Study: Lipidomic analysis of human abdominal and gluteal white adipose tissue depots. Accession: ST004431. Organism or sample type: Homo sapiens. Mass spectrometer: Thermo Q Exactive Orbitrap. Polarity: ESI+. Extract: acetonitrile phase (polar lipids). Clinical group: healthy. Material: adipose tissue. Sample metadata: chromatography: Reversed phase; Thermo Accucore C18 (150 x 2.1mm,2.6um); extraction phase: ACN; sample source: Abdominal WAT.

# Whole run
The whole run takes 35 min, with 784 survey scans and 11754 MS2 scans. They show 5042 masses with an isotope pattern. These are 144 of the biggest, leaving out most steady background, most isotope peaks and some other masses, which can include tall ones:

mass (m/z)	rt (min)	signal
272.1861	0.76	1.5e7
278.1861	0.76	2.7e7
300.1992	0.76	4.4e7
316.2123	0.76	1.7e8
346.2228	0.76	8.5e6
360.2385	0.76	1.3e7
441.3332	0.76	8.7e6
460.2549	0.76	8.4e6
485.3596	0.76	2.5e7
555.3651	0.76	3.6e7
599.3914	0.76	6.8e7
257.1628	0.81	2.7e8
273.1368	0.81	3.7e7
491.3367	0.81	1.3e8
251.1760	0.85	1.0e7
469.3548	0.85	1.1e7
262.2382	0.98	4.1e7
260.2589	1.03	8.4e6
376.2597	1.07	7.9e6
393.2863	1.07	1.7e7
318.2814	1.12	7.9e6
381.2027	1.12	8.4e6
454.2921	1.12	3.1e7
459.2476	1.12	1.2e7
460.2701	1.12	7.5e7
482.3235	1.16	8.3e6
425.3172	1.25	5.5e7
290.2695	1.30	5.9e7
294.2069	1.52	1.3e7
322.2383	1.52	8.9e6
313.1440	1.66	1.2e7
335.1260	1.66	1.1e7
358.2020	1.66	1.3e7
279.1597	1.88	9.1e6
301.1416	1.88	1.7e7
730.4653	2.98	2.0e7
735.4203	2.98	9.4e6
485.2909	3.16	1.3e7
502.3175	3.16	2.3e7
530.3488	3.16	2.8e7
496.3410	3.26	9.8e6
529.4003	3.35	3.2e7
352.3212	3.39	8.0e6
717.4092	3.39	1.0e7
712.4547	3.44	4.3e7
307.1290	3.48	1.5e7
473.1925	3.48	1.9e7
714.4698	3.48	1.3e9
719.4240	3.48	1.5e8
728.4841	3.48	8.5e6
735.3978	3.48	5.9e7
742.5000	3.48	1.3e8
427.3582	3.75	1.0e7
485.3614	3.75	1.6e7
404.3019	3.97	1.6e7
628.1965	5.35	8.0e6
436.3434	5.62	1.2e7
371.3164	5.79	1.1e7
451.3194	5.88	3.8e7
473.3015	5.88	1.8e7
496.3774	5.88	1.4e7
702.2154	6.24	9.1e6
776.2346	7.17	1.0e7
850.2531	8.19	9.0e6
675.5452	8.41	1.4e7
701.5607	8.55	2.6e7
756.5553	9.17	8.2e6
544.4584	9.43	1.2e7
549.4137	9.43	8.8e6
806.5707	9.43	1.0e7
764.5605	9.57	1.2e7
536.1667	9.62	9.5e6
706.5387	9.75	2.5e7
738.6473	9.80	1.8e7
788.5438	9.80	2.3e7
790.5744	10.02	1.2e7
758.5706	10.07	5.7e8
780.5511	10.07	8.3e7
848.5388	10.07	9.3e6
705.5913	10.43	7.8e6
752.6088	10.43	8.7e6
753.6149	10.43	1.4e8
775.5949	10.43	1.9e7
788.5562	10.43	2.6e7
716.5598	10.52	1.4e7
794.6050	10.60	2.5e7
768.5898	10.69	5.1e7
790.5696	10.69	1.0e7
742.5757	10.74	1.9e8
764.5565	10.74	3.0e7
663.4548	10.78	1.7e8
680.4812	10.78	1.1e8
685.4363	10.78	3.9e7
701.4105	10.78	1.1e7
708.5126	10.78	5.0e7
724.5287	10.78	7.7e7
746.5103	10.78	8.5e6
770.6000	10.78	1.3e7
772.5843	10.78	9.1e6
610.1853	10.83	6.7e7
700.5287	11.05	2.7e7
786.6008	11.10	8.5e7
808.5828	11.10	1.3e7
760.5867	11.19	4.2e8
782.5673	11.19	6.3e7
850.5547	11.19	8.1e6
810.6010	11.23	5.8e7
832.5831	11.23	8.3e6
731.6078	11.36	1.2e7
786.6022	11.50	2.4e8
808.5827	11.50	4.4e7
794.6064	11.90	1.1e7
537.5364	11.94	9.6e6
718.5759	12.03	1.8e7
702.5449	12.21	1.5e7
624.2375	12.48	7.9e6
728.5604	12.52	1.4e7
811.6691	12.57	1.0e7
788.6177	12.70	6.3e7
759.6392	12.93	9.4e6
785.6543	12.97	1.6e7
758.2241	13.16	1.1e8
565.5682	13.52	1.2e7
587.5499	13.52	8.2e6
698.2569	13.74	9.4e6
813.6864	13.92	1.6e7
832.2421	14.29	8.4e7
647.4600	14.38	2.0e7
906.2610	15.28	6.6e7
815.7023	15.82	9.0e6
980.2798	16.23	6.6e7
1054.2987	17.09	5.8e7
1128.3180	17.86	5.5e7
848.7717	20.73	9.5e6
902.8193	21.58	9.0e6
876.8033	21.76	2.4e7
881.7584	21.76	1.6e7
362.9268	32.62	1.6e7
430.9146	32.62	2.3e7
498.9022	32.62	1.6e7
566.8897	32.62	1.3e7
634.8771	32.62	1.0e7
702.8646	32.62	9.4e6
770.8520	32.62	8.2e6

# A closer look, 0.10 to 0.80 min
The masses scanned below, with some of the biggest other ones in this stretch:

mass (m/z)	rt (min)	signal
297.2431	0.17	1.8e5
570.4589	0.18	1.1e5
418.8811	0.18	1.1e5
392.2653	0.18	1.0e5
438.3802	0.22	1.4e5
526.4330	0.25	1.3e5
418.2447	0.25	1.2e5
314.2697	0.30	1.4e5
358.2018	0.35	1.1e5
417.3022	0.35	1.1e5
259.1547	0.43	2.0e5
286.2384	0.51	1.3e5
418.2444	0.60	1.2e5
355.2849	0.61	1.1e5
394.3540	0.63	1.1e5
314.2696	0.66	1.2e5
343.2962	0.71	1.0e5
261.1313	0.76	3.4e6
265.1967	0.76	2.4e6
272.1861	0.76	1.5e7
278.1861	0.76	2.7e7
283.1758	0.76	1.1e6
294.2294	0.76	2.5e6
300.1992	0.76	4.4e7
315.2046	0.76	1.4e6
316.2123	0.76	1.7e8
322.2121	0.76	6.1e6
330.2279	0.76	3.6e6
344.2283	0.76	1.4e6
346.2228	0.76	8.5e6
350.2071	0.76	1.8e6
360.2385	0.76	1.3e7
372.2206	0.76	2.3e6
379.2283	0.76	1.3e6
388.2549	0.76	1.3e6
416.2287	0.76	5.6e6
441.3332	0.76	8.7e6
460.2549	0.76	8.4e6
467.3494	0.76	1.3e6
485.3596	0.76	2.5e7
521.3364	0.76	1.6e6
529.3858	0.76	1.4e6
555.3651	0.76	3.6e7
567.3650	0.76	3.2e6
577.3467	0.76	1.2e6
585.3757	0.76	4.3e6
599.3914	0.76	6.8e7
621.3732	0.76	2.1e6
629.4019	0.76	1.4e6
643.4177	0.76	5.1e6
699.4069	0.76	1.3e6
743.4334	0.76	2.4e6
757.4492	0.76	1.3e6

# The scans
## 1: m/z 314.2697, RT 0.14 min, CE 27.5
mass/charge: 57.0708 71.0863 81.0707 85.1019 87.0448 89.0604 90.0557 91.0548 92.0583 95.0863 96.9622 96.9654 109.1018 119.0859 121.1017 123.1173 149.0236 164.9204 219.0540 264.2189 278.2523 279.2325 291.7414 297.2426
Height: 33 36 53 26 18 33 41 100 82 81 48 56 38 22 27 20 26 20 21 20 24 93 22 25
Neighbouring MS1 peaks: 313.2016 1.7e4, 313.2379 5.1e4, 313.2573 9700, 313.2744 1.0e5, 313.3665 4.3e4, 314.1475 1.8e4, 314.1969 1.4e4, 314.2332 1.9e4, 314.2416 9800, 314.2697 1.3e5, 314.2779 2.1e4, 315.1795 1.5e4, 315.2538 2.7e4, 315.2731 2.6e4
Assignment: The ion is C18H36NO3+.
Annotated peaks: m/z 297.2426 C18H33O3+ loss of NH3; m/z 279.2325 C18H31O2+ loss of H2O + NH3; m/z 123.1173 C9H15+; m/z 121.1017 C9H13+; m/z 119.0859 C9H11+; m/z 109.1018 C8H13+; m/z 95.0863 C7H11+; m/z 91.0548 C7H7+; m/z 87.0448 C4H7O2+; m/z 85.1019 C6H13+; m/z 81.0707 C6H9+; m/z 71.0863 C5H11+; m/z 57.0708 C4H9+

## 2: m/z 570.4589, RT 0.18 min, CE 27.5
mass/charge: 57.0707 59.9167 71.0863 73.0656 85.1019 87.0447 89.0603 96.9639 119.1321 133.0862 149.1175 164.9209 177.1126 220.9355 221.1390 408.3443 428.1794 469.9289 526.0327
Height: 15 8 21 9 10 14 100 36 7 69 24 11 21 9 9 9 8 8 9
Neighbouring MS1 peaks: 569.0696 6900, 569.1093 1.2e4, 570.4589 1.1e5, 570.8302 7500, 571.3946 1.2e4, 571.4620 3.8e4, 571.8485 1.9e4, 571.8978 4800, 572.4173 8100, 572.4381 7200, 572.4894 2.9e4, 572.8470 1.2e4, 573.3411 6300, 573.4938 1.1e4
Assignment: C29H64NO9+; most likely C29H60O9 as [M+NH4]+. No structure assigned. Class: Organooxygen compounds.
Chance of each structure for C29H60O9 [M+NH4]+: CCCCCCCCCCCCCOCCOCCOCCOCCOCCOCCOCCOCCO: 0.12; CCCCCCCCCCCC(C)OCCOCCOCCOCCOCCOCCOCCOCCO: 0.10; CCCCCCCCCCOCCOCCOCCOCCOCCOCCOCCOCCOC(C)C: 0.05; CC(C)CCCCCCCCCCOCCOCCOCCOCCOCCOCCOCCOCCO: 0.03; something else: 0.70
Annotated peaks: m/z 221.1390 C10H21O5+; m/z 177.1126 C8H17O4+; m/z 149.1175 C7H17O3+; m/z 133.0862 C6H13O3+; m/z 89.0603 C4H9O2+; m/z 87.0447 C4H7O2+; m/z 85.1019 C6H13+; m/z 73.0656 C4H9O+; m/z 71.0863 C5H11+; m/z 57.0707 C4H9+

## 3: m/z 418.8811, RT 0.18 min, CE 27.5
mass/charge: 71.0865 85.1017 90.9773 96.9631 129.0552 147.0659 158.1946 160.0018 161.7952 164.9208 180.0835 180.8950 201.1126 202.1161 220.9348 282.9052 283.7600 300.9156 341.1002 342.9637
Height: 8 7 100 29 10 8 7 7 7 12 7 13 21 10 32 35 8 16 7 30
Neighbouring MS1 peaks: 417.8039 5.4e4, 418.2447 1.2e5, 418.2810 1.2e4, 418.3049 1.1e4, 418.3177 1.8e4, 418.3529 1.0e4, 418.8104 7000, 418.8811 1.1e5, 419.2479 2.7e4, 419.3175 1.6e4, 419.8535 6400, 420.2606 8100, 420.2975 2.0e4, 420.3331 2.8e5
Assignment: Likely inorganic or metal-containing ion.

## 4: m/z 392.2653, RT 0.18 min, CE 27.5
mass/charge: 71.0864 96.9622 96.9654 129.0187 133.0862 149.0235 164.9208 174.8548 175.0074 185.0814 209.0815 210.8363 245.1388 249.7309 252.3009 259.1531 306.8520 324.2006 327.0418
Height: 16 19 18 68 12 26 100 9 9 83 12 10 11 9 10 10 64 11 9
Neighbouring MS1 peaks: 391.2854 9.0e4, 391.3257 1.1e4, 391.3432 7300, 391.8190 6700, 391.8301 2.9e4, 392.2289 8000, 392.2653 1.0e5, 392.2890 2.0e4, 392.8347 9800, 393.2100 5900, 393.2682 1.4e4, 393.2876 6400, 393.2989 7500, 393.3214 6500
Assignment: C19H38NO7+; most likely C19H34O7 as [M+NH4]+. No structure assigned.
Chance of each structure for C19H34O7 [M+NH4]+: tripropyl 2-butoxypropane-1,2,3-tricarboxylate, CCCCOC(CC(=O)OCCC)(CC(=O)OCCC)C(=O)OCCC: 0.06; dibutyl 3-(2-butoxy-2-oxoethyl)-3-hydroxypentanedioate, CCCCOC(=O)CC(O)(CC(=O)OCCCC)CC(=O)OCCCC: 0.04; CCCCCOC(=O)CC(O)(CC(=O)OCCCC)C(=O)OCCCC (in silico): 0.04; something else: 0.86
Annotated peaks: m/z 245.1388 C12H21O5+; m/z 209.0815 C11H13O4+; m/z 185.0814 C9H13O4+; m/z 149.0235 C8H5O3+; m/z 133.0862 C6H13O3+; m/z 129.0187 C5H5O4+; m/z 71.0864 C5H11+

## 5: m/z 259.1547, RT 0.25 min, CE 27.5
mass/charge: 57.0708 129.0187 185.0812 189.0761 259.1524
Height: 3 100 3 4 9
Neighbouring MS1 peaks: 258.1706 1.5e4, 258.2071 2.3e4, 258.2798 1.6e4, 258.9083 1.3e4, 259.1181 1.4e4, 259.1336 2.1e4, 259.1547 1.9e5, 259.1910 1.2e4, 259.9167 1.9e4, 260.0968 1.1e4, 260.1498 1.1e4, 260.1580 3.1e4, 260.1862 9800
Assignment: C13H23O5+; most likely C13H22O5 as [M+H]+. No structure assigned.
Chance of each structure for C13H22O5 [M+H]+: bis(2-methylpropyl) 3-oxopentanedioate, CC(C)COC(=O)CC(=O)CC(=O)OCC(C)C: 0.07; dibutyl 3-oxopentanedioate, CCCCOC(=O)CC(=O)CC(=O)OCCCC: 0.07; dibutyl 2-acetylpropanedioate, CCCCOC(=O)C(C(C)=O)C(=O)OCCCC: 0.06; bis(2-methylpropyl) 2-acetylpropanedioate, CC(=O)C(C(=O)OCC(C)C)C(=O)OCC(C)C: 0.05; something else: 0.75
Annotated peaks: m/z 259.1524 C13H23O5+ precursor; m/z 129.0187 C5H5O4+

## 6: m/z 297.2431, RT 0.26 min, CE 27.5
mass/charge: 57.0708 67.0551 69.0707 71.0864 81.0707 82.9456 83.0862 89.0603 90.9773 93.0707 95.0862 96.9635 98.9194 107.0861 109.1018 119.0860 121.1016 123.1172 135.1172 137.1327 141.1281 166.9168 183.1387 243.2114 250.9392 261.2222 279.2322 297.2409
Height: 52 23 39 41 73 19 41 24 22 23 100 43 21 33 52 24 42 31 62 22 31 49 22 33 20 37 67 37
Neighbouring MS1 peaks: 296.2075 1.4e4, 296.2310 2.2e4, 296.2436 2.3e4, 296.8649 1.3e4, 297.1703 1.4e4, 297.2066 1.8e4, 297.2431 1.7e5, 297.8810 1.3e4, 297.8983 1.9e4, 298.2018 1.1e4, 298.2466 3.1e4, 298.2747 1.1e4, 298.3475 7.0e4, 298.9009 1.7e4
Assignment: The ion is C18H33O3+.
Annotated peaks: m/z 297.2409 C18H33O3+ precursor; m/z 279.2322 C18H31O2+ loss of H2O; m/z 261.2222 C18H29O+ loss of 2 H2O; m/z 243.2114 C18H27+ loss of 3 H2O; m/z 183.1387 C11H19O2+; m/z 141.1281 C9H17O+; m/z 137.1327 C10H17+; m/z 135.1172 C10H15+; m/z 123.1172 C9H15+; m/z 121.1016 C9H13+; m/z 119.0860 C9H11+; m/z 109.1018 C8H13+; m/z 107.0861 C8H11+; m/z 95.0862 C7H11+; m/z 93.0707 C7H9+; m/z 83.0862 C6H11+; m/z 81.0707 C6H9+; m/z 71.0864 C5H11+; m/z 69.0707 C5H9+; m/z 67.0551 C5H7+; m/z 57.0708 C4H9+

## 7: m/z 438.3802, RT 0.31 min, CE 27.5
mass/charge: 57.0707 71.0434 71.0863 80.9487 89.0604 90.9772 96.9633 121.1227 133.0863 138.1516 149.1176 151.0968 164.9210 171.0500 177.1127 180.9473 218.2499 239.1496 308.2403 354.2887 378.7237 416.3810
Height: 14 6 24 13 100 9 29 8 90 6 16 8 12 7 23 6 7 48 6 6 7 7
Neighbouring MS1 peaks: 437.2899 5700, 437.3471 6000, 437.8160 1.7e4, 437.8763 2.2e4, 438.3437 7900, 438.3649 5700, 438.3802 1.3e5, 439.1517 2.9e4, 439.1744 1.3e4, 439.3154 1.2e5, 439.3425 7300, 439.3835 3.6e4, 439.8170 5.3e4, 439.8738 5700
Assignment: C23H52NO6+; most likely C23H48O6 as [M+NH4]+. No structure assigned.
Annotated peaks: m/z 239.1496 C10H23O6+; m/z 151.0968 C6H15O4+; m/z 149.1176 C7H17O3+; m/z 71.0863 C5H11+; m/z 57.0707 C4H9+

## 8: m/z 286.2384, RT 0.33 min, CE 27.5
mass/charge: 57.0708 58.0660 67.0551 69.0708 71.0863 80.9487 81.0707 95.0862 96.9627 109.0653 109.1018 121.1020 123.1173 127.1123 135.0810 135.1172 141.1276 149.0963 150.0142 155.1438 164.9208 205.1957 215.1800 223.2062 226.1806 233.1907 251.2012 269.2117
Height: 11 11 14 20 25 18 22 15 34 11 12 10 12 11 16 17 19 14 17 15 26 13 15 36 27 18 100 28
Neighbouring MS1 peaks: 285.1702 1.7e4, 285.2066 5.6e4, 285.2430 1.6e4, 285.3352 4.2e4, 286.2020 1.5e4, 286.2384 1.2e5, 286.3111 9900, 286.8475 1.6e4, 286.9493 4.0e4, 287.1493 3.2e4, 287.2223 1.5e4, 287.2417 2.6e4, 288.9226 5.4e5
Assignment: The ion is C16H32NO3+.
Annotated peaks: m/z 269.2117 C16H29O3+ loss of NH3; m/z 251.2012 C16H27O2+ loss of H2O + NH3; m/z 233.1907 C16H25O+ loss of 2 H2O + NH3; m/z 226.1806 C13H24NO2+ loss of C3H8O; m/z 223.2062 C15H27O+ loss of CH5NO2; m/z 215.1800 C16H23+; m/z 205.1957 C15H25+; m/z 155.1438 C10H19O+; m/z 149.0963 C10H13O+; m/z 141.1276 C9H17O+; m/z 135.1172 C10H15+; m/z 135.0810 C9H11O+; m/z 127.1123 C8H15O+; m/z 123.1173 C9H15+; m/z 121.1020 C9H13+; m/z 109.1018 C8H13+; m/z 109.0653 C7H9O+; m/z 95.0862 C7H11+; m/z 81.0707 C6H9+; m/z 71.0863 C5H11+; m/z 69.0708 C5H9+; m/z 67.0551 C5H7+; m/z 57.0708 C4H9+

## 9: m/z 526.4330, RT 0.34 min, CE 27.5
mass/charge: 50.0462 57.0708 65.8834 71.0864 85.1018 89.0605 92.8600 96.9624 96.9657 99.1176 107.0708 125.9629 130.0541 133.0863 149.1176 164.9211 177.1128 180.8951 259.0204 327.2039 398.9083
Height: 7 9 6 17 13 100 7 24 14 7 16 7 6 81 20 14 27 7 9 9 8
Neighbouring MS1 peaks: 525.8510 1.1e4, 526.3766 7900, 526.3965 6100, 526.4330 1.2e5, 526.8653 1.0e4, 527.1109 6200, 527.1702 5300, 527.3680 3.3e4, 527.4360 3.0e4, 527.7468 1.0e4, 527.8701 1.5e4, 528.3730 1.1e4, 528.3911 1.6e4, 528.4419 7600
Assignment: C27H60NO8+; most likely C27H56O8 as [M+NH4]+. No structure assigned.
Chance of each structure for C27H56O8 [M+NH4]+: CCCCCCCCCCCCCOCCOCCOCCOCCOCCOCCOCCO: 0.30; CC(C)CCCCCCCCCCOCCOCCOCCOCCOCCOCCOCCO: 0.07; something else: 0.63
Annotated peaks: m/z 149.1176 C7H17O3+; m/z 107.0708 C4H11O3+; m/z 99.1176 C7H15+; m/z 85.1018 C6H13+; m/z 71.0864 C5H11+; m/z 57.0708 C4H9+

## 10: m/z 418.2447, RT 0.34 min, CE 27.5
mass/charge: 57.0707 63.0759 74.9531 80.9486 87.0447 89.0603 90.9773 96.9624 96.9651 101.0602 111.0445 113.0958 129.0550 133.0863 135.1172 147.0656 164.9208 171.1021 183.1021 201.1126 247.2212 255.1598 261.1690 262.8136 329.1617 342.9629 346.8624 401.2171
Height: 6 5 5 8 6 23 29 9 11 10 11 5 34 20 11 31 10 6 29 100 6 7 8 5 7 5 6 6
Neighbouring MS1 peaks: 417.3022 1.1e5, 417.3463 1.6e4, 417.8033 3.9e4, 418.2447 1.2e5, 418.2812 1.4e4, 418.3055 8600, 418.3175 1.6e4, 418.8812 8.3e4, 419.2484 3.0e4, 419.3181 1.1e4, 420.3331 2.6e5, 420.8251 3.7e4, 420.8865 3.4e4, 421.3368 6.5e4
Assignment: The ion is C20H36NO8+.
Annotated peaks: m/z 401.2171 C20H33O8+ loss of NH3; m/z 255.1598 C14H23O4+; m/z 201.1126 C10H17O4+; m/z 183.1021 C10H15O3+; m/z 171.1021 C9H15O3+; m/z 147.0656 C6H11O4+; m/z 135.1172 C10H15+; m/z 133.0863 C6H13O3+; m/z 129.0550 C6H9O3+; m/z 113.0958 C7H13O+; m/z 111.0445 C6H7O2+; m/z 101.0602 C5H9O2+; m/z 89.0603 C4H9O2+; m/z 87.0447 C4H7O2+; m/z 57.0707 C4H9+

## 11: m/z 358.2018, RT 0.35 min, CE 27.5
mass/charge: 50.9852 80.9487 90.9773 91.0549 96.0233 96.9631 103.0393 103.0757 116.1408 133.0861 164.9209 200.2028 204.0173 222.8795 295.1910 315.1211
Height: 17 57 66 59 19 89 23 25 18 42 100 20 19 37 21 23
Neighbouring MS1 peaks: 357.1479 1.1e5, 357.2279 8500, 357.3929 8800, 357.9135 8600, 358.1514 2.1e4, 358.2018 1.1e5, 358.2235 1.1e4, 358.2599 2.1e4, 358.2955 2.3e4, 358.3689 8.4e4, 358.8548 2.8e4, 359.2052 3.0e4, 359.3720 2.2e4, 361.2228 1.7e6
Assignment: Small ions: 133.0861 C6H13O3+, 103.0757 C5H11O2+, 103.0393 C4H7O3+, 91.0549 C7H7+. Commonly read as 133.0861 (polyethylene glycol unit), 91.0549 (benzyl or tropylium), though other structures fit. The spectrum may be mixed.

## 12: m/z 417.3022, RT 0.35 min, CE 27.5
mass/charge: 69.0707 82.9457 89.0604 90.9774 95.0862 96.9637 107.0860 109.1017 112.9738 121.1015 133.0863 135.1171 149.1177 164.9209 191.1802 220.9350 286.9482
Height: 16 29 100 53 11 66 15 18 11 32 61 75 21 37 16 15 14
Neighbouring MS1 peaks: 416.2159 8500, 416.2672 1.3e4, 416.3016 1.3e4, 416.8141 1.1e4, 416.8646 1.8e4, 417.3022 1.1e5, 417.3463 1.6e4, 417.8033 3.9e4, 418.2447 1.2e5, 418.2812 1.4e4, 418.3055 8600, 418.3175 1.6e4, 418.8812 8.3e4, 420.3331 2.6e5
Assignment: Small ions: 149.1177 C7H17O3+, 135.1171 C10H15+, 133.0863 C6H13O3+, 121.1015 C9H13+, 109.1017 C8H13+, 107.0860 C8H11+, 95.0862 C7H11+, 89.0604 C4H9O2+. Commonly read as 133.0863 (polyethylene glycol unit), 89.0604 (polyethylene glycol unit), though other structures fit.

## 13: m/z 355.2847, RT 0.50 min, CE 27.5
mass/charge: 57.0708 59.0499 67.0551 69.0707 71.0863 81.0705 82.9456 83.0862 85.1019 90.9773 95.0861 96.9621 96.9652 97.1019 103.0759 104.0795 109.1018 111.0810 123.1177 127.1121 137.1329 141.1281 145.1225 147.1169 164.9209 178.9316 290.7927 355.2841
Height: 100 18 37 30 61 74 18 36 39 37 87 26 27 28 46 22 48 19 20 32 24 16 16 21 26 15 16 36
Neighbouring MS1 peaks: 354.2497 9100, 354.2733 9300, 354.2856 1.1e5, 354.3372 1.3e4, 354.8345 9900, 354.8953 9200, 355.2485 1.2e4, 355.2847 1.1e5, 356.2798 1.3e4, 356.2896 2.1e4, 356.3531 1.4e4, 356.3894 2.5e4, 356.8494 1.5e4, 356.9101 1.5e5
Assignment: The ion is C21H39O4+.
Annotated peaks: m/z 355.2841 C21H39O4+ precursor; m/z 147.1169 C11H15+; m/z 145.1225 C8H17O2+; m/z 141.1281 C9H17O+; m/z 137.1329 C10H17+; m/z 127.1121 C8H15O+; m/z 123.1177 C9H15+; m/z 111.0810 C7H11O+; m/z 109.1018 C8H13+; m/z 103.0759 C5H11O2+; m/z 97.1019 C7H13+; m/z 95.0861 C7H11+; m/z 85.1019 C6H13+; m/z 83.0862 C6H11+; m/z 81.0705 C6H9+; m/z 71.0863 C5H11+; m/z 69.0707 C5H9+; m/z 67.0551 C5H7+; m/z 59.0499 C3H7O+; m/z 57.0708 C4H9+

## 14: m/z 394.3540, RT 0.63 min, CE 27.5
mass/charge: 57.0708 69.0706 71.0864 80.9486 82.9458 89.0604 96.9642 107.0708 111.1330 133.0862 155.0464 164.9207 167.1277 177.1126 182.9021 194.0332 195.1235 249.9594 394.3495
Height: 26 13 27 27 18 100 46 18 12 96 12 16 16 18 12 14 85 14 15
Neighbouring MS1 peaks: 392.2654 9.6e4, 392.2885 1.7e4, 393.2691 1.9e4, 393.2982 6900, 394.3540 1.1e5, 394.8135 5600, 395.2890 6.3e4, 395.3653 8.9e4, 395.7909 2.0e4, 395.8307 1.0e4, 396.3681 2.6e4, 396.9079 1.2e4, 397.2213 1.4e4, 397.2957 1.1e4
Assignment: C21H48NO5+; most likely C21H44O5 as [M+NH4]+. No structure assigned.
Chance of each structure for C21H44O5 [M+NH4]+: 2-[2-[2-(2-tridecoxyethoxy)ethoxy]ethoxy]ethanol, CCCCCCCCCCCCCOCCOCCOCCOCCO: 0.13; CCCCCCCCCCCC(C)OCCOCCOCCOCCO (in silico): 0.04; something else: 0.83
Annotated peaks: m/z 394.3495 C21H48NO5+ precursor; m/z 195.1235 C8H19O5+; m/z 107.0708 C4H11O3+; m/z 71.0864 C5H11+; m/z 69.0706 C5H9+; m/z 57.0708 C4H9+

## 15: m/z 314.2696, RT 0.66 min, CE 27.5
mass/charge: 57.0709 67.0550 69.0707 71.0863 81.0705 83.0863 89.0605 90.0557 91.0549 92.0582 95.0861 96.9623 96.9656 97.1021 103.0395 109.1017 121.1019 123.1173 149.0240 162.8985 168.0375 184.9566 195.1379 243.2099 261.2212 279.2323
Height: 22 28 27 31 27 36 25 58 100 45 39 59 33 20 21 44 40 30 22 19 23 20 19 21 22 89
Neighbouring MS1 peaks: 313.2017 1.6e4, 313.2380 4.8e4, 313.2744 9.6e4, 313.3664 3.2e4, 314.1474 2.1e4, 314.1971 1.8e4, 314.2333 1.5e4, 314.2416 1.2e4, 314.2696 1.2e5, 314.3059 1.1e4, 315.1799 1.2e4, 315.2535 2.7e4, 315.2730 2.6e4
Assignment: The ion is C18H36NO3+.
Annotated peaks: m/z 279.2323 C18H31O2+ loss of H2O + NH3; m/z 261.2212 C18H29O+ loss of 2 H2O + NH3; m/z 123.1173 C9H15+; m/z 121.1019 C9H13+; m/z 109.1017 C8H13+; m/z 103.0395 C4H7O3+; m/z 97.1021 C7H13+; m/z 95.0861 C7H11+; m/z 91.0549 C7H7+; m/z 83.0863 C6H11+; m/z 81.0705 C6H9+; m/z 71.0863 C5H11+; m/z 69.0707 C5H9+; m/z 67.0550 C5H7+; m/z 57.0709 C4H9+

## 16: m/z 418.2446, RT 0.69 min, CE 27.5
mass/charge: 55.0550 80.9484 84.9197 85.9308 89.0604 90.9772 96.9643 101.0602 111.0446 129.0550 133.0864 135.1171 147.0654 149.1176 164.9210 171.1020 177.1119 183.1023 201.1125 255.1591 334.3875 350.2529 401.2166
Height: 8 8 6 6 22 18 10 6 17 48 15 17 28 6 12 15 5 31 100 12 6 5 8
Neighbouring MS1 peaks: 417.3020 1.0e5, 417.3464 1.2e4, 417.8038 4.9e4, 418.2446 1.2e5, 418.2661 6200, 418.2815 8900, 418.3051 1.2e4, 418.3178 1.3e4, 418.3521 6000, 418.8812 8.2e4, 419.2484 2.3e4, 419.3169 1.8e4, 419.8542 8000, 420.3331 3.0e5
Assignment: The ion is C20H36NO8+.
Annotated peaks: m/z 255.1591 C14H23O4+; m/z 201.1125 C10H17O4+; m/z 183.1023 C10H15O3+; m/z 177.1119 C8H17O4+; m/z 171.1020 C9H15O3+; m/z 149.1176 C7H17O3+; m/z 147.0654 C6H11O4+; m/z 135.1171 C10H15+; m/z 133.0864 C6H13O3+; m/z 129.0550 C6H9O3+; m/z 111.0446 C6H7O2+; m/z 101.0602 C5H9O2+; m/z 89.0604 C4H9O2+; m/z 55.0550 C4H7+

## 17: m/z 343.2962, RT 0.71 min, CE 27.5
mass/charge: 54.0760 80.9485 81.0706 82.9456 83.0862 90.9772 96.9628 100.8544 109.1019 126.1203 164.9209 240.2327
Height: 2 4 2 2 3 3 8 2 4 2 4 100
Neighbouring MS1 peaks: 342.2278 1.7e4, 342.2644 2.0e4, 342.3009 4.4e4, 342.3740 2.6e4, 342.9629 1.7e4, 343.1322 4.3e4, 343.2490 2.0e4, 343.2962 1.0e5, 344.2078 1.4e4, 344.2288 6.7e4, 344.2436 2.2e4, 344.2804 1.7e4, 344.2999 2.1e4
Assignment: The ion is C19H39N2O3+. Class: Carboxylic acids and derivatives.
Annotated peaks: m/z 240.2327 C15H30NO+

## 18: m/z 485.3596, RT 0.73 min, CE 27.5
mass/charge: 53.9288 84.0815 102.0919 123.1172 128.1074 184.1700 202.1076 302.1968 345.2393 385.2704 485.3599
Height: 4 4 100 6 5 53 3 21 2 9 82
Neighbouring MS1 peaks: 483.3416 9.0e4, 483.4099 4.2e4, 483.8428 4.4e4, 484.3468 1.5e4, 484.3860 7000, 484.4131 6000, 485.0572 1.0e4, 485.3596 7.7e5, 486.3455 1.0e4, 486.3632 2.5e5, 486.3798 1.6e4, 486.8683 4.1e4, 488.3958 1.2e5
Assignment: The ion is C26H49N2O6+.
Annotated peaks: m/z 485.3599 C26H49N2O6+ precursor; m/z 385.2704 C20H37N2O5+; m/z 302.1968 C15H28NO5+; m/z 184.1700 C11H22NO+; m/z 128.1074 C7H14NO+; m/z 123.1172 C9H15+; m/z 102.0919 C5H12NO+

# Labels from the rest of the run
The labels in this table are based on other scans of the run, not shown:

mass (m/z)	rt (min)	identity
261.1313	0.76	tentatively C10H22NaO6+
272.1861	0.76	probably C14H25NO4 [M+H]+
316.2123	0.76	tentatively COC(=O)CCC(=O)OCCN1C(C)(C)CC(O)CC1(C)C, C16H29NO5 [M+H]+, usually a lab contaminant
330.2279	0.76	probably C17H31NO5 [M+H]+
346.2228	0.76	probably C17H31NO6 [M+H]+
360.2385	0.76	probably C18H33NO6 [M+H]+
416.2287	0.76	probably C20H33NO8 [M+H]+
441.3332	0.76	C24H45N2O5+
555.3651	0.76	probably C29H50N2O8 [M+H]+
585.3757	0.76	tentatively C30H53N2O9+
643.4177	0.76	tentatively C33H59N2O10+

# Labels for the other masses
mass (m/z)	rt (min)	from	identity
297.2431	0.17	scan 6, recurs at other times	C18H33O3+ (perhaps background, or a peak's tail)
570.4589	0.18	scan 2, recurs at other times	probably C29H60O9 [M+NH4]+ (perhaps background, or a peak's tail)
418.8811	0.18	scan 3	probably an inorganic or metal-containing ion
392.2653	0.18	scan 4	probably C19H34O7 [M+NH4]+
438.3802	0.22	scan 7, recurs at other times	probably C23H48O6 [M+NH4]+ (perhaps background, or a peak's tail)
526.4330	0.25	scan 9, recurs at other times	probably C27H56O8 [M+NH4]+ (perhaps background, or a peak's tail)
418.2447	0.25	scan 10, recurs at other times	C20H36NO8+ (perhaps background, or a peak's tail)
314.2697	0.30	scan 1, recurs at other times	C18H36NO3+ (perhaps background, or a peak's tail)
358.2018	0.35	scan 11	unknown
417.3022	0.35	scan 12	unknown
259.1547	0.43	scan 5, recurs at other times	probably C13H22O5 [M+H]+ (perhaps background, or a peak's tail)
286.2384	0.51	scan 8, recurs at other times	C16H32NO3+ (perhaps background, or a peak's tail)
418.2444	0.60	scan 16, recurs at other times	C20H36NO8+ (perhaps background, or a peak's tail)
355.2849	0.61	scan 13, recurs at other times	C21H39O4+ (perhaps background, or a peak's tail)
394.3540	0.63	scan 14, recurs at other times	probably C21H44O5 [M+NH4]+ (perhaps background, or a peak's tail)
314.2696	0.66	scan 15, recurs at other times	C18H36NO3+ (perhaps background, or a peak's tail)
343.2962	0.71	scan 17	C19H39N2O3+
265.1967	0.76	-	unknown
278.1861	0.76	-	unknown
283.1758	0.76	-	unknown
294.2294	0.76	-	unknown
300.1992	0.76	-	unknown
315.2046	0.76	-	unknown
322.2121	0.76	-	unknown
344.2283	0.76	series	probably an ethoxylated polymer, in a series with steps of C2H4O
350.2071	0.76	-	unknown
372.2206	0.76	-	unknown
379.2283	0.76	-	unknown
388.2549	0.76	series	probably an ethoxylated polymer, in a series with steps of C2H4O
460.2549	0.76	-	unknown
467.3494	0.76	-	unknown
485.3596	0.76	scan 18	C26H49N2O6+
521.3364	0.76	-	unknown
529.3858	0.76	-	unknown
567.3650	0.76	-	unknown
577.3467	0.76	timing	probably [M+Na]+ of the molecule that gives 555.3651 (C29H50N2O8)
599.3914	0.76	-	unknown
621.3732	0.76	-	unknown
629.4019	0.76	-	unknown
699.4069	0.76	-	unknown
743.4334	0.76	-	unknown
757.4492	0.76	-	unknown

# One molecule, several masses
- At 0.76 min, 2 masses probably come from one molecule, C29H50N2O8: 555.3651 [M+H]+ and 577.3467 [M+Na]+.